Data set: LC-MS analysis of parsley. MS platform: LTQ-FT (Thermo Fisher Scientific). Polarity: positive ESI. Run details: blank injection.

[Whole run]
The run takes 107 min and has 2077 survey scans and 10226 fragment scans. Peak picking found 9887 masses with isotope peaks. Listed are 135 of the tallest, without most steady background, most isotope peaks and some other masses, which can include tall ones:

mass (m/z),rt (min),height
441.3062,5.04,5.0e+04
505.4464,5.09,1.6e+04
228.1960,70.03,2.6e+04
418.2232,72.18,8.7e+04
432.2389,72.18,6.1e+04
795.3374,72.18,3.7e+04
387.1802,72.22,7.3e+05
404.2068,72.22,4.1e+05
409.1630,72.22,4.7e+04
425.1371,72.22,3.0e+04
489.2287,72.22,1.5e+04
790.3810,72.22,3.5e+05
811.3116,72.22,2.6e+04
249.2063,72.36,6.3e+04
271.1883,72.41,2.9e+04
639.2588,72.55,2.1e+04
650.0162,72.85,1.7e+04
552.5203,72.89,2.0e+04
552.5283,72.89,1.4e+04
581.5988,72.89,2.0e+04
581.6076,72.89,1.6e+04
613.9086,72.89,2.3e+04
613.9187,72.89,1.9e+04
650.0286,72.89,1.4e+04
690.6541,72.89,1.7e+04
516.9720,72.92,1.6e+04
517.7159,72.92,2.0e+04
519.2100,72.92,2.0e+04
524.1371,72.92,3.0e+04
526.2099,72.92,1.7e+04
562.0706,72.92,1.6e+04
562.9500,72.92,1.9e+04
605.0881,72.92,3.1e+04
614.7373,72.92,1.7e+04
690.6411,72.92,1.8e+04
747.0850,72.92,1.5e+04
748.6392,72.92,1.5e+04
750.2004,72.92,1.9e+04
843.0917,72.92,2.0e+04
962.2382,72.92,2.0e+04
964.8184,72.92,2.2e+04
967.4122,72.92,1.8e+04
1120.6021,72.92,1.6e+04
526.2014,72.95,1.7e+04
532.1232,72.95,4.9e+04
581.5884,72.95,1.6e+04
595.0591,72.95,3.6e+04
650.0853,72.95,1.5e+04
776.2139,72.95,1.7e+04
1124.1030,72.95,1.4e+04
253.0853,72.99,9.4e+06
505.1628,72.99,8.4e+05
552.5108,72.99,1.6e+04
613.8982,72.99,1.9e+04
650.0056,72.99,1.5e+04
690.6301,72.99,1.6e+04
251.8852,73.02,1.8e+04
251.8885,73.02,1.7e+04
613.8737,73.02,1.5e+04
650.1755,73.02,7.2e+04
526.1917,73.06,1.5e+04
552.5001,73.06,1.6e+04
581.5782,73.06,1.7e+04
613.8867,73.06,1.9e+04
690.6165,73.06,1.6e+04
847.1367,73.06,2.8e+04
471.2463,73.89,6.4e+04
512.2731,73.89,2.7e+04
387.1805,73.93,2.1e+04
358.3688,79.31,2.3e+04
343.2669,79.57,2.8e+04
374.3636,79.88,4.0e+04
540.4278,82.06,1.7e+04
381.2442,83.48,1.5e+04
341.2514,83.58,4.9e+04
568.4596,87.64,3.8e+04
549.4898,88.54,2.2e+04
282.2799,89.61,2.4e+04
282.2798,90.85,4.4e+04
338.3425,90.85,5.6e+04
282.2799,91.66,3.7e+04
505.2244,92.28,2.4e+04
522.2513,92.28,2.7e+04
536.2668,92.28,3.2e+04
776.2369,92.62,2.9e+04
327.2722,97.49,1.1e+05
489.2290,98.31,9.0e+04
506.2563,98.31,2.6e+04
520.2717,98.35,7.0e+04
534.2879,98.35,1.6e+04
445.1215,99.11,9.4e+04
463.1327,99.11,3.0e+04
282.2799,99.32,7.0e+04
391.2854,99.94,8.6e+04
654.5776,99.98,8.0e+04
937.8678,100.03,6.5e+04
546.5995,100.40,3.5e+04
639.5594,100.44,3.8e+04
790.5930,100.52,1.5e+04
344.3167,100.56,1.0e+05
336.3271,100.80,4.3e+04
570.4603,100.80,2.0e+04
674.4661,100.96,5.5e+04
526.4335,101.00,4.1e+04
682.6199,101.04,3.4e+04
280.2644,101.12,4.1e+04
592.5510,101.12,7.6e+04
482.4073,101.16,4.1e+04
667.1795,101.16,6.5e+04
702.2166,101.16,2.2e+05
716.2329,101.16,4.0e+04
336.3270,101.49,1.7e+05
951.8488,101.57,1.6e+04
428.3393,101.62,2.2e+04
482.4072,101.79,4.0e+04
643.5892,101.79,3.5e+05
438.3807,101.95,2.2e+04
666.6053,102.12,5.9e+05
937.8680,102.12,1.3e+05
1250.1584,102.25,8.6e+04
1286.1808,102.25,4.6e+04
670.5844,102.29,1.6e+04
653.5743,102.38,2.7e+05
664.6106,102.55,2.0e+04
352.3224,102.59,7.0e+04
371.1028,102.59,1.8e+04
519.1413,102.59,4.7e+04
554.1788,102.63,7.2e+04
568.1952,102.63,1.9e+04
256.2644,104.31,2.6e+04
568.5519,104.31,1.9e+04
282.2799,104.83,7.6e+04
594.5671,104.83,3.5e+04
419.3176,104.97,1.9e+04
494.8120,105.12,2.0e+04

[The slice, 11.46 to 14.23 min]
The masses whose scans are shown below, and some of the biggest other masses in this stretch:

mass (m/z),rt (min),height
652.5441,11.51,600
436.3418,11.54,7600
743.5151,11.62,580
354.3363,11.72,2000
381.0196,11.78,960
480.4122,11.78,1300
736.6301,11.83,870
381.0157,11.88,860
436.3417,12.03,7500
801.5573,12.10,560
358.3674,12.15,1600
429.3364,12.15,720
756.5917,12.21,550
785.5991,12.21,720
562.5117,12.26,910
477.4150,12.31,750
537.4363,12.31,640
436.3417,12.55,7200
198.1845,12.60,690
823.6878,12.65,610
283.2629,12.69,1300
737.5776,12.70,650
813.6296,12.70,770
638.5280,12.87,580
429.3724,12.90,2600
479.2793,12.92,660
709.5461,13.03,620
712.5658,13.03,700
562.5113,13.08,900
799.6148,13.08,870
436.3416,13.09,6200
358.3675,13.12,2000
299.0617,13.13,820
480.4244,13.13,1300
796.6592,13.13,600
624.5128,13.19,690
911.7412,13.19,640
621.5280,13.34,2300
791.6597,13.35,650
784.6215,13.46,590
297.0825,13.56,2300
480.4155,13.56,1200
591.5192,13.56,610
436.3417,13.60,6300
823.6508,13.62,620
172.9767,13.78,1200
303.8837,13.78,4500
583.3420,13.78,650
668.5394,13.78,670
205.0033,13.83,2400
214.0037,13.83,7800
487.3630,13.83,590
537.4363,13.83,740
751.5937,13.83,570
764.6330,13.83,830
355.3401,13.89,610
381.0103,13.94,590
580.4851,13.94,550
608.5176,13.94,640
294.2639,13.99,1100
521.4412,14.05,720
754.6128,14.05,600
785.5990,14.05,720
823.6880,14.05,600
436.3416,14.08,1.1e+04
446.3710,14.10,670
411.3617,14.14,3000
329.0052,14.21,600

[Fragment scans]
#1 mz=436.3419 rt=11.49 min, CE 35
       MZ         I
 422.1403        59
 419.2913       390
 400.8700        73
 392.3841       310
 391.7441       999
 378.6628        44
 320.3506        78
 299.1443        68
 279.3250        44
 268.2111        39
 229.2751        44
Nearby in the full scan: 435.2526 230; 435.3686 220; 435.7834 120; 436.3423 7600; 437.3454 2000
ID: Tentative composition C26H46NO4+. Some main peaks are unassigned, so the spectrum may be mixed.

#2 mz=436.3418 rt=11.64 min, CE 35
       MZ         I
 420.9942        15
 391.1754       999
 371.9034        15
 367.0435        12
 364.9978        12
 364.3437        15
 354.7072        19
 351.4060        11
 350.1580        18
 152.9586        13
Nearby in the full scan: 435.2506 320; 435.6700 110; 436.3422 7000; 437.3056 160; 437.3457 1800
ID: Tentative composition C26H46NO4+. Some main peaks are unassigned, so the spectrum may be mixed.

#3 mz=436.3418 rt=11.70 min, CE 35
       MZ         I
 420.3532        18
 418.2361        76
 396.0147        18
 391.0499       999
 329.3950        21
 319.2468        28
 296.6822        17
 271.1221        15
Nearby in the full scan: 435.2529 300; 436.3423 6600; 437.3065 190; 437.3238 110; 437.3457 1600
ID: Tentative composition C26H46NO4+. Some main peaks are unassigned, so the spectrum may be mixed.

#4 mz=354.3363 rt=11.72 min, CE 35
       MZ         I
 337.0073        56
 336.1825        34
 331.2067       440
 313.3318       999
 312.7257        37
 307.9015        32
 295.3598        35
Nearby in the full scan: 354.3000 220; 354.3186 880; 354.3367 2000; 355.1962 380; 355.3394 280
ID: Tentative composition C22H44NO2+.

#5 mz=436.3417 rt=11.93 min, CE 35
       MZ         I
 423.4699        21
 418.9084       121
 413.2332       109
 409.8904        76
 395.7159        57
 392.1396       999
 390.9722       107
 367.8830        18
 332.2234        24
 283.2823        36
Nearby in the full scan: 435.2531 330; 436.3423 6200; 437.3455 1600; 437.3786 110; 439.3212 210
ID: Tentative composition C26H46NO4+. Some main peaks are unassigned, so the spectrum may be mixed.

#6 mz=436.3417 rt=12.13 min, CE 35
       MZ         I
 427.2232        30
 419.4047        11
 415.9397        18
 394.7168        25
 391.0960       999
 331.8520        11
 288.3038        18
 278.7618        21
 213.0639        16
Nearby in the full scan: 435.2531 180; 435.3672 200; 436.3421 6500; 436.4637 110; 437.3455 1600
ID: Tentative composition C26H46NO4+. Some main peaks are unassigned, so the spectrum may be mixed.

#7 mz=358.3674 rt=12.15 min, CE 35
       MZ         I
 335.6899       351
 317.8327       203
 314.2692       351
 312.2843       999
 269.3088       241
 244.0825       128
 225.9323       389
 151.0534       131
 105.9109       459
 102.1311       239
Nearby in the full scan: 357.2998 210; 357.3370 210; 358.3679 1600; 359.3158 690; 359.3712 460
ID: Tentative composition C22H48NO2+. Some main peaks are unassigned, so the spectrum may be mixed.

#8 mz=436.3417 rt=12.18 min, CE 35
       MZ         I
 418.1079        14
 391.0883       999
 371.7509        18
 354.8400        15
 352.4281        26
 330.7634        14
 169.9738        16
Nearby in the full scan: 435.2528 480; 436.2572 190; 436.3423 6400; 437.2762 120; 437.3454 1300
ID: Tentative composition C26H46NO4+. Some main peaks are unassigned, so the spectrum may be mixed.

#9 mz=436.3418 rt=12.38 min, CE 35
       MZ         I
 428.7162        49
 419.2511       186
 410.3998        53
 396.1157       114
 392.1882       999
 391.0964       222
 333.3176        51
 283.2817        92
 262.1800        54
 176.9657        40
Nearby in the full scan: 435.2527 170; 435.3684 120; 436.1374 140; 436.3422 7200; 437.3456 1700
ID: Tentative composition C26H46NO4+. Some main peaks are unassigned, so the spectrum may be mixed.

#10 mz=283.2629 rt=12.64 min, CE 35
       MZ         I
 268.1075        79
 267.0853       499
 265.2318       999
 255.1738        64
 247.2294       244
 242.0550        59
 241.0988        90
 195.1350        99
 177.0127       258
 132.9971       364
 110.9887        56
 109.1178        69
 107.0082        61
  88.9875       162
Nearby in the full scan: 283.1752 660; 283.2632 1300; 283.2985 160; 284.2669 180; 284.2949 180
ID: Tentative composition C18H35O2+. Some main peaks are unassigned, so the spectrum may be mixed.

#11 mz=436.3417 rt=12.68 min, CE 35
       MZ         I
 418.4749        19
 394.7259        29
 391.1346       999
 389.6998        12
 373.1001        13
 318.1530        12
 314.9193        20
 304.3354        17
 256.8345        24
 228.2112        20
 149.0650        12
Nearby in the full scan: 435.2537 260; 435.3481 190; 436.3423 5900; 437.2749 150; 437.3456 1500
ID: Tentative composition C26H46NO4+. Some main peaks are unassigned, so the spectrum may be mixed.

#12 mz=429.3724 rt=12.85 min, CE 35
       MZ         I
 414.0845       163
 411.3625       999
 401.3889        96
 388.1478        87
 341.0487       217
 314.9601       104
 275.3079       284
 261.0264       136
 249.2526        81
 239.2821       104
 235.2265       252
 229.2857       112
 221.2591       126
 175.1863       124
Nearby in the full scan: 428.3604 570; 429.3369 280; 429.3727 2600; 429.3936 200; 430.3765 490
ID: Tentative composition C29H49O2+. Some main peaks are unassigned, so the spectrum may be mixed.

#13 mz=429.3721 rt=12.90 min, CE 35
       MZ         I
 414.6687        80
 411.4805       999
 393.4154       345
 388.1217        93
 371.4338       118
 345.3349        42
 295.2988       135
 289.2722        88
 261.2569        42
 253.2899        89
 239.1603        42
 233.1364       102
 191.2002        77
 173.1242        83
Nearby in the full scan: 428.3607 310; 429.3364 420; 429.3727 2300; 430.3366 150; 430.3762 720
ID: Tentative composition C29H49O2+. This scan alone may not settle the call. Some main peaks are unassigned, so the spectrum may be mixed.

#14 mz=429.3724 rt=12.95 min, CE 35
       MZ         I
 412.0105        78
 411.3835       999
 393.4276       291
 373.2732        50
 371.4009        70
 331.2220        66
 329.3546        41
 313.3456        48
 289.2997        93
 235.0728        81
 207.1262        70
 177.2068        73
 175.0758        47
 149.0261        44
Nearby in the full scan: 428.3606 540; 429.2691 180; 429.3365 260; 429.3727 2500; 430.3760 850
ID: Tentative composition C29H49O2+. This scan alone may not settle the call. Some main peaks are unassigned, so the spectrum may be mixed.

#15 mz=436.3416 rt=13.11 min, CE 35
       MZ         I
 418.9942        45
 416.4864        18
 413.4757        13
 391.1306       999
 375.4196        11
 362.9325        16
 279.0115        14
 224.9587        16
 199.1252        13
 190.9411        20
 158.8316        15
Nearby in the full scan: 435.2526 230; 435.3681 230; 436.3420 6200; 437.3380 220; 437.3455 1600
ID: Tentative composition C26H46NO4+. Some main peaks are unassigned, so the spectrum may be mixed.

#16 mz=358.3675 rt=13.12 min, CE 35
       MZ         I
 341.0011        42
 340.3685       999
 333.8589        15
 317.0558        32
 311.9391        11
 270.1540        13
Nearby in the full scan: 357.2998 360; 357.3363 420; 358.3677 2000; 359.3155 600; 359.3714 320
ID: Tentative composition C22H48NO2+. Some main peaks are unassigned, so the spectrum may be mixed.

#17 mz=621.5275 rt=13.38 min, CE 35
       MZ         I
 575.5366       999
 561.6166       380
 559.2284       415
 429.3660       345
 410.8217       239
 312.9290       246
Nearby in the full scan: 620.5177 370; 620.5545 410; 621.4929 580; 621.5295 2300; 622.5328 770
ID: Reads as inorganic or metal-containing ion.

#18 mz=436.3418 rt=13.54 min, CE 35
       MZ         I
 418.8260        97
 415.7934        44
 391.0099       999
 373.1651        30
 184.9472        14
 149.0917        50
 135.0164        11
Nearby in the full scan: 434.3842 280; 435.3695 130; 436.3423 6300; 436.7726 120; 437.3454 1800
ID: Tentative composition C26H46NO4+. Some main peaks are unassigned, so the spectrum may be mixed.

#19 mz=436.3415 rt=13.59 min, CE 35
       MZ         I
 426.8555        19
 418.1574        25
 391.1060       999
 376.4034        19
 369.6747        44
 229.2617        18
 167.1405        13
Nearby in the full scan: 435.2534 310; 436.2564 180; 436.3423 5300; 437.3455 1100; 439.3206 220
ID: Tentative composition C26H46NO4+. Some main peaks are unassigned, so the spectrum may be mixed.

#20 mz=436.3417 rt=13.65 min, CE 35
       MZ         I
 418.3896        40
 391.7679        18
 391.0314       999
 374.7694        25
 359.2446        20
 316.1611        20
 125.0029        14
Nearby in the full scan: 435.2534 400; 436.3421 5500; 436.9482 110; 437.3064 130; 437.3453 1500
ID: Tentative composition C26H46NO4+. Some main peaks are unassigned, so the spectrum may be mixed.

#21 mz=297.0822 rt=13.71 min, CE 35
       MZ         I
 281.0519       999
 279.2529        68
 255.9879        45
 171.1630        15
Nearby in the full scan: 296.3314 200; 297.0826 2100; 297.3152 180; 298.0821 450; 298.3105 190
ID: Tentatively Fluzinamide, CNC(=O)N1CC(Oc2cccc(C(F)(F)F)c2)C1 (C12H13F3N2O2, [M+Na]+).
Annotated peaks:
- 281.0519 C11H9F3N2NaO2+ (loss of CH4)

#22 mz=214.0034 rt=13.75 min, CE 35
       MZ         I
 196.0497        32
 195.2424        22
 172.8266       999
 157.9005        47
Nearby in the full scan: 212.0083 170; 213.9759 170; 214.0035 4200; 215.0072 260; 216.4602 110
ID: Reads as inorganic or metal-containing ion.

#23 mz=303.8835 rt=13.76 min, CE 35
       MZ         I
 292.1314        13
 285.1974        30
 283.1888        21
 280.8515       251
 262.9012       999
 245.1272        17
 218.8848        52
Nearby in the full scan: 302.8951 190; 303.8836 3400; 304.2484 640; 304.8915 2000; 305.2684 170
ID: Reads as inorganic or metal-containing ion.

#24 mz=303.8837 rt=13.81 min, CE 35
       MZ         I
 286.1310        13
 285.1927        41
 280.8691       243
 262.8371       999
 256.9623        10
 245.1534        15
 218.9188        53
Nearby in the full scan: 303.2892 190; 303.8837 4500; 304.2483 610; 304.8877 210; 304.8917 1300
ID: Reads as inorganic or metal-containing ion.

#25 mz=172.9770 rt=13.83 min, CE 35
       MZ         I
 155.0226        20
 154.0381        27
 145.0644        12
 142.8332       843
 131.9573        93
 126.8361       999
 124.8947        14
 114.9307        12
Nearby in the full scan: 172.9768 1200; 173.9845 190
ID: Reads as inorganic or metal-containing ion.

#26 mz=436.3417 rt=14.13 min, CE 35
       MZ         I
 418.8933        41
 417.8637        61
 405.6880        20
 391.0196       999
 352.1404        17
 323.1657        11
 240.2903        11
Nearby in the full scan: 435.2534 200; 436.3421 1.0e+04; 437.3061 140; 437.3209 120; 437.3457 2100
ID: Tentative composition C26H46NO4+. Some main peaks are unassigned, so the spectrum may be mixed.

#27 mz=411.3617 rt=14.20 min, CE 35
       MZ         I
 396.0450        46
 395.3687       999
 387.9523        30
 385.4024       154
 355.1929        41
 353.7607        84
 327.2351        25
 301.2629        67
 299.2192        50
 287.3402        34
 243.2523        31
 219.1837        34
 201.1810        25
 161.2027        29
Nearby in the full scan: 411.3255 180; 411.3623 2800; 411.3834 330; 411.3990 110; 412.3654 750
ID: Candidate ion formulas, none certain: C29H47O+ 0.19.

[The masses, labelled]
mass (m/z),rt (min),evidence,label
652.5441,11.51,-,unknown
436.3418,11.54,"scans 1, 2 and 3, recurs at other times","tentatively C26H46NO4+ (the spectrum may be mixed) (perhaps background, or a peak's tail)"
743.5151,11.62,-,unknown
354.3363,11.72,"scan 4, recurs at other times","tentatively C22H44NO2+ (perhaps background, or a peak's tail)"
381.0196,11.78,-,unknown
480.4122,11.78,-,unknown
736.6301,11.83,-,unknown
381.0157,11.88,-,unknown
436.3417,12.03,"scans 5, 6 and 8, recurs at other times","tentatively C26H46NO4+ (the spectrum may be mixed) (perhaps background, or a peak's tail)"
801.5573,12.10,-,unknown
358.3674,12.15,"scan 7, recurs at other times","tentatively C22H48NO2+ (the spectrum may be mixed) (perhaps background, or a peak's tail)"
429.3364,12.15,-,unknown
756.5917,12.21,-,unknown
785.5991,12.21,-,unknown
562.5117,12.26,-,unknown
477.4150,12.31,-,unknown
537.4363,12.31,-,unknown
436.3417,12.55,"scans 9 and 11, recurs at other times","tentatively C26H46NO4+ (the spectrum may be mixed) (perhaps background, or a peak's tail)"
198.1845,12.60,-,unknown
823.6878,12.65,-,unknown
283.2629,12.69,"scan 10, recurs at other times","tentatively C18H35O2+ (the spectrum may be mixed) (perhaps background, or a peak's tail)"
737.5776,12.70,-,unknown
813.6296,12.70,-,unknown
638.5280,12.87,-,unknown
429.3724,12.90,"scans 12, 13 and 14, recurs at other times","tentatively C29H49O2+ (the spectrum may be mixed) (perhaps background, or a peak's tail)"
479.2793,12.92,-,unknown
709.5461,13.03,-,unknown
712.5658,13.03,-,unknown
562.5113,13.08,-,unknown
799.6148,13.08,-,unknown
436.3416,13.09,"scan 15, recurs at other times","tentatively C26H46NO4+ (the spectrum may be mixed) (perhaps background, or a peak's tail)"
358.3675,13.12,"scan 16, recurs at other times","tentatively C22H48NO2+ (the spectrum may be mixed) (perhaps background, or a peak's tail)"
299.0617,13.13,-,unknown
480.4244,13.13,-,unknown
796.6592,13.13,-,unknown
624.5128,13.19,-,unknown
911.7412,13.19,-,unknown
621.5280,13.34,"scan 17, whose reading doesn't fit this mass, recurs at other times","unknown (perhaps background, or a peak's tail)"
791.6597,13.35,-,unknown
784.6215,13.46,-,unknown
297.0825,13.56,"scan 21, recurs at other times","tentatively Fluzinamide, C12H13F3N2O2 [M+Na]+ (perhaps background, or a peak's tail)"
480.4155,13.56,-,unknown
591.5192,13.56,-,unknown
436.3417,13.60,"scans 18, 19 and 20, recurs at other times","tentatively C26H46NO4+ (the spectrum may be mixed) (perhaps background, or a peak's tail)"
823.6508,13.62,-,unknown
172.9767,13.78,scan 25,probably an inorganic or metal-containing ion
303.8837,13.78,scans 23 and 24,probably an inorganic or metal-containing ion
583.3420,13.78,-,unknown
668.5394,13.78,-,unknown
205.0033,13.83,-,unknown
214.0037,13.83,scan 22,probably an inorganic or metal-containing ion
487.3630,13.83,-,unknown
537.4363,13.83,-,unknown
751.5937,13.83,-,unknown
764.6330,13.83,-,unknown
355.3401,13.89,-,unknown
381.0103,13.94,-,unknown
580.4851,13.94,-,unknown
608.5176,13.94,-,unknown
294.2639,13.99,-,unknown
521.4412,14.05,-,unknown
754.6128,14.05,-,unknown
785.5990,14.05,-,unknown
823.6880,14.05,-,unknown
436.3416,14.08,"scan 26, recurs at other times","tentatively C26H46NO4+ (the spectrum may be mixed) (perhaps background, or a peak's tail)"
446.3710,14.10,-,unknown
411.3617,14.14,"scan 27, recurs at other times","unknown (perhaps background, or a peak's tail)"
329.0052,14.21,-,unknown